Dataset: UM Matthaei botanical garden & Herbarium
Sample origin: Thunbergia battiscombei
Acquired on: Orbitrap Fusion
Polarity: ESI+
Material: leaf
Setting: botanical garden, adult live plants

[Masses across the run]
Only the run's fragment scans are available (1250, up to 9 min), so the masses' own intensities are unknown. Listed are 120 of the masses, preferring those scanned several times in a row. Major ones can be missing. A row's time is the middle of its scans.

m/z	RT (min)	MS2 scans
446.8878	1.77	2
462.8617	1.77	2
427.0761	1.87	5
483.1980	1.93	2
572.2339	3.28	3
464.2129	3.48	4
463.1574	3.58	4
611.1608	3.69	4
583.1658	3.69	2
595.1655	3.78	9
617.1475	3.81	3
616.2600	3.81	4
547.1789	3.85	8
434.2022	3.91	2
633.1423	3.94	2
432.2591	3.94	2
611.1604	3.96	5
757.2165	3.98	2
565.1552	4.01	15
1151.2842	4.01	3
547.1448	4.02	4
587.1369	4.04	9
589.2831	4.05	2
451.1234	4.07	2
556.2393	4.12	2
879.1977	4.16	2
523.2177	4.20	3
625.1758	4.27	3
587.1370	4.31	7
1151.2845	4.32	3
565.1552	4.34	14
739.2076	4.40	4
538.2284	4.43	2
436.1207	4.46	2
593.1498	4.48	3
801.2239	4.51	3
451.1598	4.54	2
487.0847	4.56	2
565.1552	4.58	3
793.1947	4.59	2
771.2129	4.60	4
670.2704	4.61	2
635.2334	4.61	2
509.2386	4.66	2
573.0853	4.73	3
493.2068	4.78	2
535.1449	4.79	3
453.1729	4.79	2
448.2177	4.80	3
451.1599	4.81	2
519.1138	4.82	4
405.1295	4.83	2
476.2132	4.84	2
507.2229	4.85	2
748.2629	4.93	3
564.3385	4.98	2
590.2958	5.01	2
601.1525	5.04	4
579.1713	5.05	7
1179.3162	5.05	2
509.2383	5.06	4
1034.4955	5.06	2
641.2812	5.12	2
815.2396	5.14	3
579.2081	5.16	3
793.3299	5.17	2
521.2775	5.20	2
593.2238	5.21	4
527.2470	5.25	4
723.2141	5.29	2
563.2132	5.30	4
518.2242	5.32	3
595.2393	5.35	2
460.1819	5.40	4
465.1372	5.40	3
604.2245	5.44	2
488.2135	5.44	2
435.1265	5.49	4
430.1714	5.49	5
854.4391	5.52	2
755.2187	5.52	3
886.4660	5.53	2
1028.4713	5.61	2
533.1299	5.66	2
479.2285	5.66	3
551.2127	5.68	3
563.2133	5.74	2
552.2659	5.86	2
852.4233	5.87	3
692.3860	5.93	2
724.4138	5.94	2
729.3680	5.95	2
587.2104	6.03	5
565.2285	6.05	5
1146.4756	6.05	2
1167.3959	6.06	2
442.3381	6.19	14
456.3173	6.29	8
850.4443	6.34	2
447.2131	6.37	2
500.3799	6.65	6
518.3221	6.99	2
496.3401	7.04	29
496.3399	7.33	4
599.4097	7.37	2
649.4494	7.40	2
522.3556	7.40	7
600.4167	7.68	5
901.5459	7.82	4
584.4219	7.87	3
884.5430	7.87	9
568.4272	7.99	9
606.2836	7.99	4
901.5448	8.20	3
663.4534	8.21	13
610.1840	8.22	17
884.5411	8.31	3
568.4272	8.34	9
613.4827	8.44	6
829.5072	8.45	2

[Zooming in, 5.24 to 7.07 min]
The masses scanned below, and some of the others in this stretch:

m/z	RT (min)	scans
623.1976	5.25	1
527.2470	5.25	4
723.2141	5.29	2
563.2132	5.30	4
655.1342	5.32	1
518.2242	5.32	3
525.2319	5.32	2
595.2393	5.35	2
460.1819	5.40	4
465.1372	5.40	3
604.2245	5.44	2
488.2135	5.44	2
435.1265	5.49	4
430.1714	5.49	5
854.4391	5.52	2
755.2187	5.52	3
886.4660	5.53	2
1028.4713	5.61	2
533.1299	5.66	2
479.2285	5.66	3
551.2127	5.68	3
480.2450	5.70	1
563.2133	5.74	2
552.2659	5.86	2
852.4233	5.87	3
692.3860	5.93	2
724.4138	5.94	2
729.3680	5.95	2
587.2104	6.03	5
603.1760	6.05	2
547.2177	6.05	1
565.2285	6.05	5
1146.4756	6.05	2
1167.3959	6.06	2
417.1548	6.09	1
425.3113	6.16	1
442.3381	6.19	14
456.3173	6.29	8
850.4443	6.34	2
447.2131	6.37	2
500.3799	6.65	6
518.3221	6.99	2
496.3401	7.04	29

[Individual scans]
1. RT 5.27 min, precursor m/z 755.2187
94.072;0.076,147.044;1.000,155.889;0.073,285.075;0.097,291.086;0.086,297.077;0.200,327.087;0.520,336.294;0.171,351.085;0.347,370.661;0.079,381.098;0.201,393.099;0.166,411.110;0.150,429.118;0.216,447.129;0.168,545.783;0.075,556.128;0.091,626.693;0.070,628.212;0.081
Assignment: Likely formula C37H38O17 ([M+H]+, ion C37H39O17+). Class: Flavonoids.
Chance of each structure for C37H38O17 [M+H]+: COc1cc2oc(-c3ccc(O)cc3)cc(=O)c2c(O)c1C1OC(CO)C(O)C(O)C1OC1OC(COC(=O)C=Cc2ccc(O)cc2)C(O)C(O)C1O, p=18%; other, p=82%
Assigned peaks: 147.044 = C9H7O2+; 285.075 = C16H13O5+; 291.086 = C15H15O6+; 297.077 = C17H13O5+; 327.087 = C18H15O6+; 381.098 = C21H17O7+; 429.118 = C22H21O9+; 447.129 = C22H23O10+

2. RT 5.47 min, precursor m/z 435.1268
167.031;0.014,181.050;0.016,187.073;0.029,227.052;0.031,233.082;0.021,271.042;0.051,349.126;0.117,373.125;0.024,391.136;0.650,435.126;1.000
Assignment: Likely formula C19H24O10 ([M+Na]+, ion C19H24NaO10+).
Chance of each structure for C19H24O10 [M+Na]+: C=CCc1ccc(OC2OC(COC(=O)CC(=O)O)C(O)C(O)C2O)c(OC)c1, p=45%; other, p=55%
Assigned peaks: 187.073 = C10H12NaO2+; 227.052 = C8H12NaO6+; 271.042 = C9H12NaO8+; 349.126 = C16H22NaO7+ loss of C3H2O3; 391.136 = C18H24NaO8+ loss of CO2; 435.126 = precursor

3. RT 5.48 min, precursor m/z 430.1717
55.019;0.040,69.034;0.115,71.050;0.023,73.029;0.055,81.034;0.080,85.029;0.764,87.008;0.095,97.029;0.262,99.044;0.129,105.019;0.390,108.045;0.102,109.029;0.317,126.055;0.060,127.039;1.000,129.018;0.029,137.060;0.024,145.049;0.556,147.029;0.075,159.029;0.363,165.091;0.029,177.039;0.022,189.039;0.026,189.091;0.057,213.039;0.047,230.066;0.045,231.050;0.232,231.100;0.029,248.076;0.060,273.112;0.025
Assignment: Comes out with scan 2, and together they fit one molecule, C19H24O10, as [M+Na]+ there and [M+NH4]+ here. Tentatively C=CCc1ccc(OC2OC(COC(=O)CC(=O)O)C(O)C(O)C2O)c(OC)c1 or a related isomer (C19H24O10, [M+NH4]+).
Chance of each structure for C19H24O10 [M+NH4]+: C=CCc1ccc(OC2OC(COC(=O)CC(=O)O)C(O)C(O)C2O)c(OC)c1, p=26%; other, p=74%
Assigned peaks: 55.019 = C3H3O+; 69.034 = C4H5O+; 73.029 = C3H5O2+; 81.034 = C5H5O+; 85.029 = C4H5O2+; 87.008 = C3H3O3+; 97.029 = C5H5O2+; 99.044 = C5H7O2+; 105.019 = C3H5O4+; 109.029 = C6H5O2+; 127.039 = C6H7O3+; 145.049 = C6H9O4+; 147.029 = C5H7O5+; 159.029 = C6H7O5+; 189.091 = C12H13O2+; 213.039 = C9H9O6+; 230.066 = C9H12NO6+; 231.050 = C9H11O7+; 248.076 = C9H14NO7+

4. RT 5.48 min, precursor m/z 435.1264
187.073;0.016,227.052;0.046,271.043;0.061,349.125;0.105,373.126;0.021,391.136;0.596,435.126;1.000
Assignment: Appears at about the same time as scan 3, and the two masses fit one molecule, C19H24O10, as [M+NH4]+ there and [M+Na]+ here. So this ion is probably C19H24NaO10+.
Chance of each structure for C19H24O10 [M+Na]+: C=CCc1ccc(OC2OC(COC(=O)CC(=O)O)C(O)C(O)C2O)c(OC)c1, p=45%; other, p=55%
Assigned peaks: 227.052 = C8H12NaO6+; 271.043 = C9H12NaO8+; 349.125 = C16H22NaO7+ loss of C3H2O3; 391.136 = C18H24NaO8+ loss of CO2; 435.126 = precursor

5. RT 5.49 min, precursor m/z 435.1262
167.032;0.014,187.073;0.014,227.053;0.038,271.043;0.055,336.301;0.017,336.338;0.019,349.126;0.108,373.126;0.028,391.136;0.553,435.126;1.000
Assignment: Elutes with scan 3, and the two masses fit one molecule, C19H24O10, as [M+NH4]+ there and [M+Na]+ here. That would make the ion C19H24NaO10+.
Chance of each structure for C19H24O10 [M+Na]+: C=CCc1ccc(OC2OC(COC(=O)CC(=O)O)C(O)C(O)C2O)c(OC)c1, p=45%; other, p=55%
Assigned peaks: 227.053 = C8H12NaO6+; 271.043 = C9H12NaO8+; 349.126 = C16H22NaO7+ loss of C3H2O3; 373.126 = C18H22NaO7+ loss of CH2O3; 391.136 = C18H24NaO8+ loss of CO2; 435.126 = precursor

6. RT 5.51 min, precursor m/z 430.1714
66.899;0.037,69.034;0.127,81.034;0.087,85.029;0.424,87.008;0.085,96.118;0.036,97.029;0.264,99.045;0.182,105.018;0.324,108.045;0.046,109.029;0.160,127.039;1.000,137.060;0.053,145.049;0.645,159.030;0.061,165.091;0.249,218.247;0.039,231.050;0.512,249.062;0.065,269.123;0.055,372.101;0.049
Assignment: Appears at about the same time as scan 2, and together they fit one molecule, C19H24O10, as [M+Na]+ there and [M+NH4]+ here. The ion is then C19H28NO10+.
Chance of each structure for C19H24O10 [M+NH4]+: C=CCc1ccc(OC2OC(COC(=O)CC(=O)O)C(O)C(O)C2O)c(OC)c1, p=26%; other, p=74%
Assigned peaks: 69.034 = C4H5O+; 81.034 = C5H5O+; 85.029 = C4H5O2+; 87.008 = C3H3O3+; 97.029 = C5H5O2+; 99.045 = C5H7O2+; 105.018 = C3H5O4+; 109.029 = C6H5O2+; 127.039 = C6H7O3+; 137.060 = C8H9O2+; 145.049 = C6H9O4+; 159.030 = C6H7O5+; 165.091 = C10H13O2+; 231.050 = C9H11O7+; 269.123 = C10H21O8+

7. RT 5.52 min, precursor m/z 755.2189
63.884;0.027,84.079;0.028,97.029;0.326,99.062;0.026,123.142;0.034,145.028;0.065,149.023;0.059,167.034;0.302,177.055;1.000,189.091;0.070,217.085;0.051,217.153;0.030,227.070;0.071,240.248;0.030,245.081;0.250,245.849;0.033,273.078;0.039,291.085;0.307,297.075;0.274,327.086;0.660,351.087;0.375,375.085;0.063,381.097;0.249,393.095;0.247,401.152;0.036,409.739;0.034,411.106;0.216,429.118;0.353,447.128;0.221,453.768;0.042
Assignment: Likely formula C37H38O17 ([M+H]+, ion C37H39O17+). Class: Flavonoids.
Chance of each structure for C37H38O17 [M+H]+: COc1cc(C=CC(=O)OCC2(O)COC(OC3C(c4c(OC)cc5oc(-c6ccc(O)cc6)cc(=O)c5c4O)OC(CO)C(O)C3O)C2O)ccc1O (in silico), p=21%; other, p=79%
Assigned peaks: 97.029 = C5H5O2+; 145.028 = C9H5O2+; 149.023 = C8H5O3+; 167.034 = C8H7O4+; 177.055 = C10H9O3+; 189.091 = C12H13O2+; 217.085 = C13H13O3+; 227.070 = C14H11O3+; 245.081 = C14H13O4+; 291.085 = C15H15O6+; 297.075 = C17H13O5+; 327.086 = C18H15O6+; 351.087 = C20H15O6+; 381.097 = C21H17O7+; 411.106 = C22H19O8+; 429.118 = C22H21O9+; 447.128 = C22H23O10+

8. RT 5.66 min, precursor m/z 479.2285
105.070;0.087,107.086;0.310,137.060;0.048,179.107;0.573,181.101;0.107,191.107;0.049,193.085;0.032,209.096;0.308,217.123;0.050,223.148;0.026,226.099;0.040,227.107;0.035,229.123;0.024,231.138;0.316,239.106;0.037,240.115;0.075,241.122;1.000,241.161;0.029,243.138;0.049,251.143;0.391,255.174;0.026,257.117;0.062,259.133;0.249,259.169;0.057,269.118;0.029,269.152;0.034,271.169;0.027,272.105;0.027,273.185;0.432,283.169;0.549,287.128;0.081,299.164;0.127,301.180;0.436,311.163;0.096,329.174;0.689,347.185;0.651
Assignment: The ion is C25H35O9+.
Assigned peaks: 105.070 = C8H9+; 107.086 = C8H11+; 137.060 = C8H9O2+; 179.107 = C11H15O2+; 181.101 = C14H13+; 191.107 = C12H15O2+; 209.096 = C15H13O+; 217.123 = C14H17O2+; 231.138 = C15H19O2+; 241.122 = C16H17O2+; 243.138 = C16H19O2+; 251.143 = C18H19O+; 257.117 = C16H17O3+; 259.133 = C16H19O3+; 259.169 = C17H23O2+; 273.185 = C18H25O2+; 283.169 = C19H23O2+; 287.128 = C17H19O4+; 299.164 = C19H23O3+; 301.180 = C19H25O3+; 311.163 = C20H23O3+; 329.174 = C20H25O4+; 347.185 = C20H27O5+

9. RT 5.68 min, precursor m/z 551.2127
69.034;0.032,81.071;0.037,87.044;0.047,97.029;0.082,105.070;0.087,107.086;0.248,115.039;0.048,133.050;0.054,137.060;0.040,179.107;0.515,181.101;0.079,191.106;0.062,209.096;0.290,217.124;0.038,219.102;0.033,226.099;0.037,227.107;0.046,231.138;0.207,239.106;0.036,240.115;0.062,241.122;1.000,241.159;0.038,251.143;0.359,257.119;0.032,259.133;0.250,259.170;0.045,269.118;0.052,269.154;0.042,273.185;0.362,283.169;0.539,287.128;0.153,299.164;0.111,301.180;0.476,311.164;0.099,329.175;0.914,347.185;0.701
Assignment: Tentative composition C27H35O12+.
Assigned peaks: 87.044 = C4H7O2+; 97.029 = C5H5O2+; 105.070 = C8H9+; 107.086 = C8H11+; 115.039 = C5H7O3+; 133.050 = C5H9O4+; 179.107 = C11H15O2+; 181.101 = C14H13+; 191.106 = C12H15O2+; 209.096 = C15H13O+; 227.107 = C15H15O2+; 231.138 = C15H19O2+; 241.122 = C16H17O2+; 251.143 = C18H19O+; 259.133 = C16H19O3+; 259.170 = C17H23O2+; 269.118 = C17H17O3+; 269.154 = C18H21O2+; 273.185 = C18H25O2+; 283.169 = C19H23O2+; 287.128 = C17H19O4+; 299.164 = C19H23O3+; 301.180 = C19H25O3+; 311.164 = C20H23O3+; 329.175 = C20H25O4+; 347.185 = C20H27O5+

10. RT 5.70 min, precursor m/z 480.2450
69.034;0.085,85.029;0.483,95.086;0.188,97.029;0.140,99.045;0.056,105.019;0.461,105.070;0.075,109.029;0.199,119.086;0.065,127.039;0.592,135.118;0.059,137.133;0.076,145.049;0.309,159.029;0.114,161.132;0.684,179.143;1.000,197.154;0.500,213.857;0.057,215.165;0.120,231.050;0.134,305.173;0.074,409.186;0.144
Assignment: Likely formula C21H34O11 ([M+NH4]+, ion C21H38NO11+).
Assigned peaks: 69.034 = C4H5O+; 85.029 = C4H5O2+; 95.086 = C7H11+; 97.029 = C5H5O2+; 99.045 = C5H7O2+; 105.019 = C3H5O4+; 105.070 = C8H9+; 109.029 = C6H5O2+; 119.086 = C9H11+; 127.039 = C6H7O3+; 137.133 = C10H17+; 145.049 = C6H9O4+; 159.029 = C6H7O5+; 161.132 = C12H17+; 179.143 = C12H19O+; 197.154 = C12H21O2+; 215.165 = C12H23O3+; 231.050 = C9H11O7+; 409.186 = C21H29O8+

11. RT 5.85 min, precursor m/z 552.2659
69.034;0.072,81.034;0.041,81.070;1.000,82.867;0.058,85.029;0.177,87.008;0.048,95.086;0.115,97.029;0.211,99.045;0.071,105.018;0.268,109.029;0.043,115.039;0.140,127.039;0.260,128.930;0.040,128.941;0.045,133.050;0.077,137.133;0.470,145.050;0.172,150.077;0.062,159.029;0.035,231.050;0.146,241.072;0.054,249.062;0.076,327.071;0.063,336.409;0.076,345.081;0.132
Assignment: Likely formula C24H38O13 ([M+NH4]+, ion C24H42NO13+). Class: Fatty Acyls.
Assigned peaks: 69.034 = C4H5O+; 81.034 = C5H5O+; 81.070 = C6H9+; 85.029 = C4H5O2+; 87.008 = C3H3O3+; 95.086 = C7H11+; 97.029 = C5H5O2+; 99.045 = C5H7O2+; 105.018 = C3H5O4+; 109.029 = C6H5O2+; 115.039 = C5H7O3+; 127.039 = C6H7O3+; 133.050 = C5H9O4+; 137.133 = C10H17+; 145.050 = C6H9O4+; 150.077 = C5H12NO4+; 231.050 = C9H11O7+

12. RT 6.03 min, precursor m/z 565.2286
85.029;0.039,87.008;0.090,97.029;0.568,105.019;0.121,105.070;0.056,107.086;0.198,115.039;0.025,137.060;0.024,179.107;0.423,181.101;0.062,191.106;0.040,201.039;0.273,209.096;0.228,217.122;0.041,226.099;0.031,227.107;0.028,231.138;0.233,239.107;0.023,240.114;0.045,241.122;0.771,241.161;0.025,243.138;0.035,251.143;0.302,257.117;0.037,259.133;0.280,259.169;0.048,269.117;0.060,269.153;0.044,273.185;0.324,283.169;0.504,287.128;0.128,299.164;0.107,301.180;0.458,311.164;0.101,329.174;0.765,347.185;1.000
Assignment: Likely formula C28H36O12 ([M+H]+, ion C28H37O12+).
Assigned peaks: 87.008 = C3H3O3+; 97.029 = C5H5O2+; 105.019 = C3H5O4+; 105.070 = C8H9+; 107.086 = C8H11+; 179.107 = C11H15O2+; 181.101 = C14H13+; 201.039 = C8H9O6+; 209.096 = C15H13O+; 217.122 = C14H17O2+; 231.138 = C15H19O2+; 241.122 = C16H17O2+; 251.143 = C18H19O+; 259.133 = C16H19O3+; 259.169 = C17H23O2+; 269.117 = C17H17O3+; 269.153 = C18H21O2+; 273.185 = C18H25O2+; 283.169 = C19H23O2+; 287.128 = C17H19O4+; 299.164 = C19H23O3+; 301.180 = C19H25O3+; 311.164 = C20H23O3+; 329.174 = C20H25O4+; 347.185 = C20H27O5+

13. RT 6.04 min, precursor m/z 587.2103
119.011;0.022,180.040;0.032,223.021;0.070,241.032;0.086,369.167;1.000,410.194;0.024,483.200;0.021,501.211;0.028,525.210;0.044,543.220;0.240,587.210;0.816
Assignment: Elutes with scan 12, and together they fit one molecule, C28H36O12, as [M+H]+ there and [M+Na]+ here. That would make the ion C28H36NaO12+.
Assigned peaks: 223.021 = C8H8NaO6+; 241.032 = C8H10NaO7+; 369.167 = C20H26NaO5+; 525.210 = C27H34NaO9+ loss of CH2O3; 543.220 = C27H36NaO10+ loss of CO2; 587.210 = precursor

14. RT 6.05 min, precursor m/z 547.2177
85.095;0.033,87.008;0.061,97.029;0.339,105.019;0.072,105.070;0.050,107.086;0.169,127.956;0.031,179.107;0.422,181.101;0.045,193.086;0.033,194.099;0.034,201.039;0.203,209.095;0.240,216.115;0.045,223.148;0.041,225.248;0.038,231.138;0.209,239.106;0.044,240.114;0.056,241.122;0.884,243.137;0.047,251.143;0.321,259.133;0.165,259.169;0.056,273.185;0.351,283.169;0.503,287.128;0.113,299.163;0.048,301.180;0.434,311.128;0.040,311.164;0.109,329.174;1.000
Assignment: Elutes with scan 12, and together they fit one molecule, C28H36O12, as [M+H]+ there and [M+H-H2O]+ here. That would make the ion C28H35O11+.
Assigned peaks: 87.008 = C3H3O3+; 97.029 = C5H5O2+; 105.019 = C3H5O4+; 105.070 = C8H9+; 107.086 = C8H11+; 179.107 = C11H15O2+; 181.101 = C14H13+; 201.039 = C8H9O6+; 209.095 = C15H13O+; 223.148 = C17H19+; 231.138 = C15H19O2+; 239.106 = C16H15O2+; 241.122 = C16H17O2+; 243.137 = C16H19O2+; 251.143 = C18H19O+; 259.133 = C16H19O3+; 259.169 = C17H23O2+; 273.185 = C18H25O2+; 283.169 = C19H23O2+; 287.128 = C17H19O4+; 299.163 = C19H23O3+; 301.180 = C19H25O3+; 311.128 = C19H19O4+; 311.164 = C20H23O3+; 329.174 = C20H25O4+

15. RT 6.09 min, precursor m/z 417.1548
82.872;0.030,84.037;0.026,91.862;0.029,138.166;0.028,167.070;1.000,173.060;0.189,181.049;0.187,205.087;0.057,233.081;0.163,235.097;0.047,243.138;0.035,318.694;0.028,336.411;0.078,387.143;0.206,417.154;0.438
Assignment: The ion is C22H25O8+. Class: Furanoid lignans.
Chance of each structure for C22H26O9 [M+H-H2O]+: Ciwujiatone, COc1cc(C(=O)C2COC(c3cc(OC)c(O)c(OC)c3)C2CO)cc(OC)c1O, p=27%; other, p=73%
Assigned peaks: 167.070 = C9H11O3+; 173.060 = C11H9O2+; 181.049 = C9H9O4+; 233.081 = C13H13O4+; 235.097 = C13H15O4+; 387.143 = C21H23O7+ loss of CH2O; 417.154 = precursor

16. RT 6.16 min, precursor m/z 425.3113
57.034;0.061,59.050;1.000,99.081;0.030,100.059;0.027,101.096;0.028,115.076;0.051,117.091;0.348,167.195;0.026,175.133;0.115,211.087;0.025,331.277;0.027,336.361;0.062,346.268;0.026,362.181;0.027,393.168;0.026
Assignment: Putatively PPG (7) (C21H44O8, [M+H]+): CC(O)COC(C)COC(C)COC(C)COC(C)COC(C)COC(C)CO. (Organooxygen compounds).
Assigned peaks: 57.034 = C3H5O+; 59.050 = C3H7O+; 99.081 = C6H11O+; 115.076 = C6H11O2+; 117.091 = C6H13O2+; 175.133 = C9H19O3+

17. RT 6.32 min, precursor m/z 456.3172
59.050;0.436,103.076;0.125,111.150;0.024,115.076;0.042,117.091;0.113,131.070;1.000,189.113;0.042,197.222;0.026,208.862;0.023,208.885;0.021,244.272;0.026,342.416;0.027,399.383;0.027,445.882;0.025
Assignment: Likely formula C21H42O9 ([M+NH4]+, ion C21H46NO9+). Class: Organooxygen compounds.
Chance of each structure for C21H42O9 [M+NH4]+: CC(O)COC(C)COC(C)COC(C)COC(C)COC(C)COC(C)C(=O)O (in silico), p=15%; CC(O)COC(C)COC(C)COC(C)COC(C)COC(C)COCCC(=O)O, p=5%; other, p=80%
Assigned peaks: 59.050 = C3H7O+; 103.076 = C5H11O2+; 115.076 = C6H11O2+; 117.091 = C6H13O2+; 131.070 = C6H11O3+; 189.113 = C9H17O4+

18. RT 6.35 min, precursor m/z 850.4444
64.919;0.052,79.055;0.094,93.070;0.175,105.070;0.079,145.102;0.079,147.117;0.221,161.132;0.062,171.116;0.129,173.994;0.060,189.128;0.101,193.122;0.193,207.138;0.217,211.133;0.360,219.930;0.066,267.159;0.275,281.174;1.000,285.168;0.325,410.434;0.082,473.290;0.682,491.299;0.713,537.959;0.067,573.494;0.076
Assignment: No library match. No confident formula. By mass alone: 161.132 C12H17+, 147.117 C11H15+, 105.070 C8H9+, 79.055 C6H7+.

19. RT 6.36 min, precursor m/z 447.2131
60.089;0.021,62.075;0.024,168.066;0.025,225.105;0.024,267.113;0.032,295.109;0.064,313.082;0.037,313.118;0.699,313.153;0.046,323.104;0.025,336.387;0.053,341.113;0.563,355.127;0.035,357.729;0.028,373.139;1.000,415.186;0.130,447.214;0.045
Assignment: Tentative composition C23H31N2O7+.
Assigned peaks: 313.118 = C17H17N2O4+; 373.139 = C19H21N2O6+ loss of C4H10O; 415.186 = C22H27N2O6+ loss of CH4O; 447.214 = precursor

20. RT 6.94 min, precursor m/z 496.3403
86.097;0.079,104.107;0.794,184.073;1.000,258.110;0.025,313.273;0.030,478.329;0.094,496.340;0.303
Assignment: Lipid: LPC 16:0 (C24H50NO7P, [M+H]+).
Assigned peaks: 86.097 = C5H12N+; 104.107 = C5H14NO+; 184.073 = C5H15NO4P+; 478.329 = C24H49NO6P+ loss of H2O; 496.340 = precursor

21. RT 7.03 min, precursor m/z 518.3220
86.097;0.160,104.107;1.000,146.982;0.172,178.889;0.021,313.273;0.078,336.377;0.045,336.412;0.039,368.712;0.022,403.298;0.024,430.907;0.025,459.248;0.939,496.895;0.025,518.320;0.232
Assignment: Appears at about the same time as scan 20, and the two masses fit one molecule, C24H50NO7P, as [M+H]+ there and [M+Na]+ here. LPC 16:0, C24H50NO7P, [M+Na]+ (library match). Belongs to lysophosphatidylcholine.
Assigned peaks: 86.097 = C5H12N+; 104.107 = C5H14NO+; 146.982 = C2H5NaO4P+; 313.273 = C19H37O3+; 459.248 = C21H41NaO7P+ loss of C3H9N; 518.320 = precursor

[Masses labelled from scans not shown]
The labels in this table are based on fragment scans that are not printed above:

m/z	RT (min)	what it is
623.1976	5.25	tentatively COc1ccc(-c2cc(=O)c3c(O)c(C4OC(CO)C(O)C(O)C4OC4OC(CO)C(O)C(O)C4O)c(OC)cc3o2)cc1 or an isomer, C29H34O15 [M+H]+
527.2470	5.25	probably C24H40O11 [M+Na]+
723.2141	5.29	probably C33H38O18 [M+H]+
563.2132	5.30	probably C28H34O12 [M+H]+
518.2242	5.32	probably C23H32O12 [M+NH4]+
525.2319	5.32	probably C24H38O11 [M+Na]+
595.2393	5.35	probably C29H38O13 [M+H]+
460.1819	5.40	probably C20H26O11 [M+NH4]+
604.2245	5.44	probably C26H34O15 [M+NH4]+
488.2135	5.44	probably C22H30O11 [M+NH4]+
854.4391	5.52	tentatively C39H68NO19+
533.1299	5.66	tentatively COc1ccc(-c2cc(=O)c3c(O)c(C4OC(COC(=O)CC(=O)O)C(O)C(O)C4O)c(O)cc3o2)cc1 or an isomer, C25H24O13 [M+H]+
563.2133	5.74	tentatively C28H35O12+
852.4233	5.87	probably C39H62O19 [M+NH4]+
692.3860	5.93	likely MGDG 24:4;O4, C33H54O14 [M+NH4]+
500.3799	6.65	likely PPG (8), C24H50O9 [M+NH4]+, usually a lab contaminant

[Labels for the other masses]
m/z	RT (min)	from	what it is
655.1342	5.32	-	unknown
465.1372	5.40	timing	probably [M+Na]+ of the molecule that gives 460.1819 (C20H26O11)
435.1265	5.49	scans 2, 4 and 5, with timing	probably [M+Na]+ of the molecule that gives 430.1714 (C19H24O10)
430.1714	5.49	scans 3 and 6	tentatively C=CCc1ccc(OC2OC(COC(=O)CC(=O)O)C(O)C(O)C2O)c(OC)c1 or an isomer, C19H24O10 [M+NH4]+
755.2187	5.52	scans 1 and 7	probably C37H38O17 [M+H]+
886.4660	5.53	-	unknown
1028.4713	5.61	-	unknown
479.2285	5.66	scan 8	C25H35O9+
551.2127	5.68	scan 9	tentatively C27H35O12+
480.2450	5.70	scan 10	probably C21H34O11 [M+NH4]+
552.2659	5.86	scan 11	probably C24H38O13 [M+NH4]+
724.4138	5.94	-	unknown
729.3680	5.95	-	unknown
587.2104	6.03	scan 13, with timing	probably [M+Na]+ of the molecule that gives 565.2285 (C28H36O12)
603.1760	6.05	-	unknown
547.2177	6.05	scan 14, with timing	probably [M+H-H2O]+ of the molecule that gives 565.2285 (C28H36O12)
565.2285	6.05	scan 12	probably C28H36O12 [M+H]+
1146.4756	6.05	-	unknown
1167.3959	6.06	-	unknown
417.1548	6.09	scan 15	C22H25O8+
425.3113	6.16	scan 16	putatively PPG (7), C21H44O8 [M+H]+, usually a lab contaminant
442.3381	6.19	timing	probably [M+NH4]+ of the molecule that gives 425.3113 (putatively PPG (7)), usually a lab contaminant
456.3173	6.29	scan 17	probably C21H42O9 [M+NH4]+
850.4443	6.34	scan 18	unknown
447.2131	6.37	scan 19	tentatively C23H31N2O7+
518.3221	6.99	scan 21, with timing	probably [M+Na]+ of the molecule that gives 496.3401 (LPC 16:0)
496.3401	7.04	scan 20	LPC 16:0, C24H50NO7P [M+H]+

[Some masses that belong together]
- At 5.40 min, 2 masses probably come from one molecule, C20H26O11: 460.1819 [M+NH4]+ and 465.1372 [M+Na]+.
- At 5.49 min, 2 masses probably come from one molecule, tentatively C=CCc1ccc(OC2OC(COC(=O)CC(=O)O)C(O)C(O)C2O)c(OC)c1 or an isomer (C19H24O10): 430.1714 [M+NH4]+ and 435.1265 [M+Na]+.
- At 6.05 min, 3 masses probably come from one molecule, C28H36O12: 565.2285 [M+H]+, 587.2104 [M+Na]+ and 547.2177 [M+H-H2O]+.
- At 6.16 min, 2 masses probably come from one molecule, putatively PPG (7) (C21H44O8), usually a lab contaminant: 425.3113 [M+H]+ and 442.3381 [M+NH4]+.
- At 7.04 min, 2 masses probably come from one molecule, LPC 16:0 (C24H50NO7P): 496.3401 [M+H]+ and 518.3221 [M+Na]+.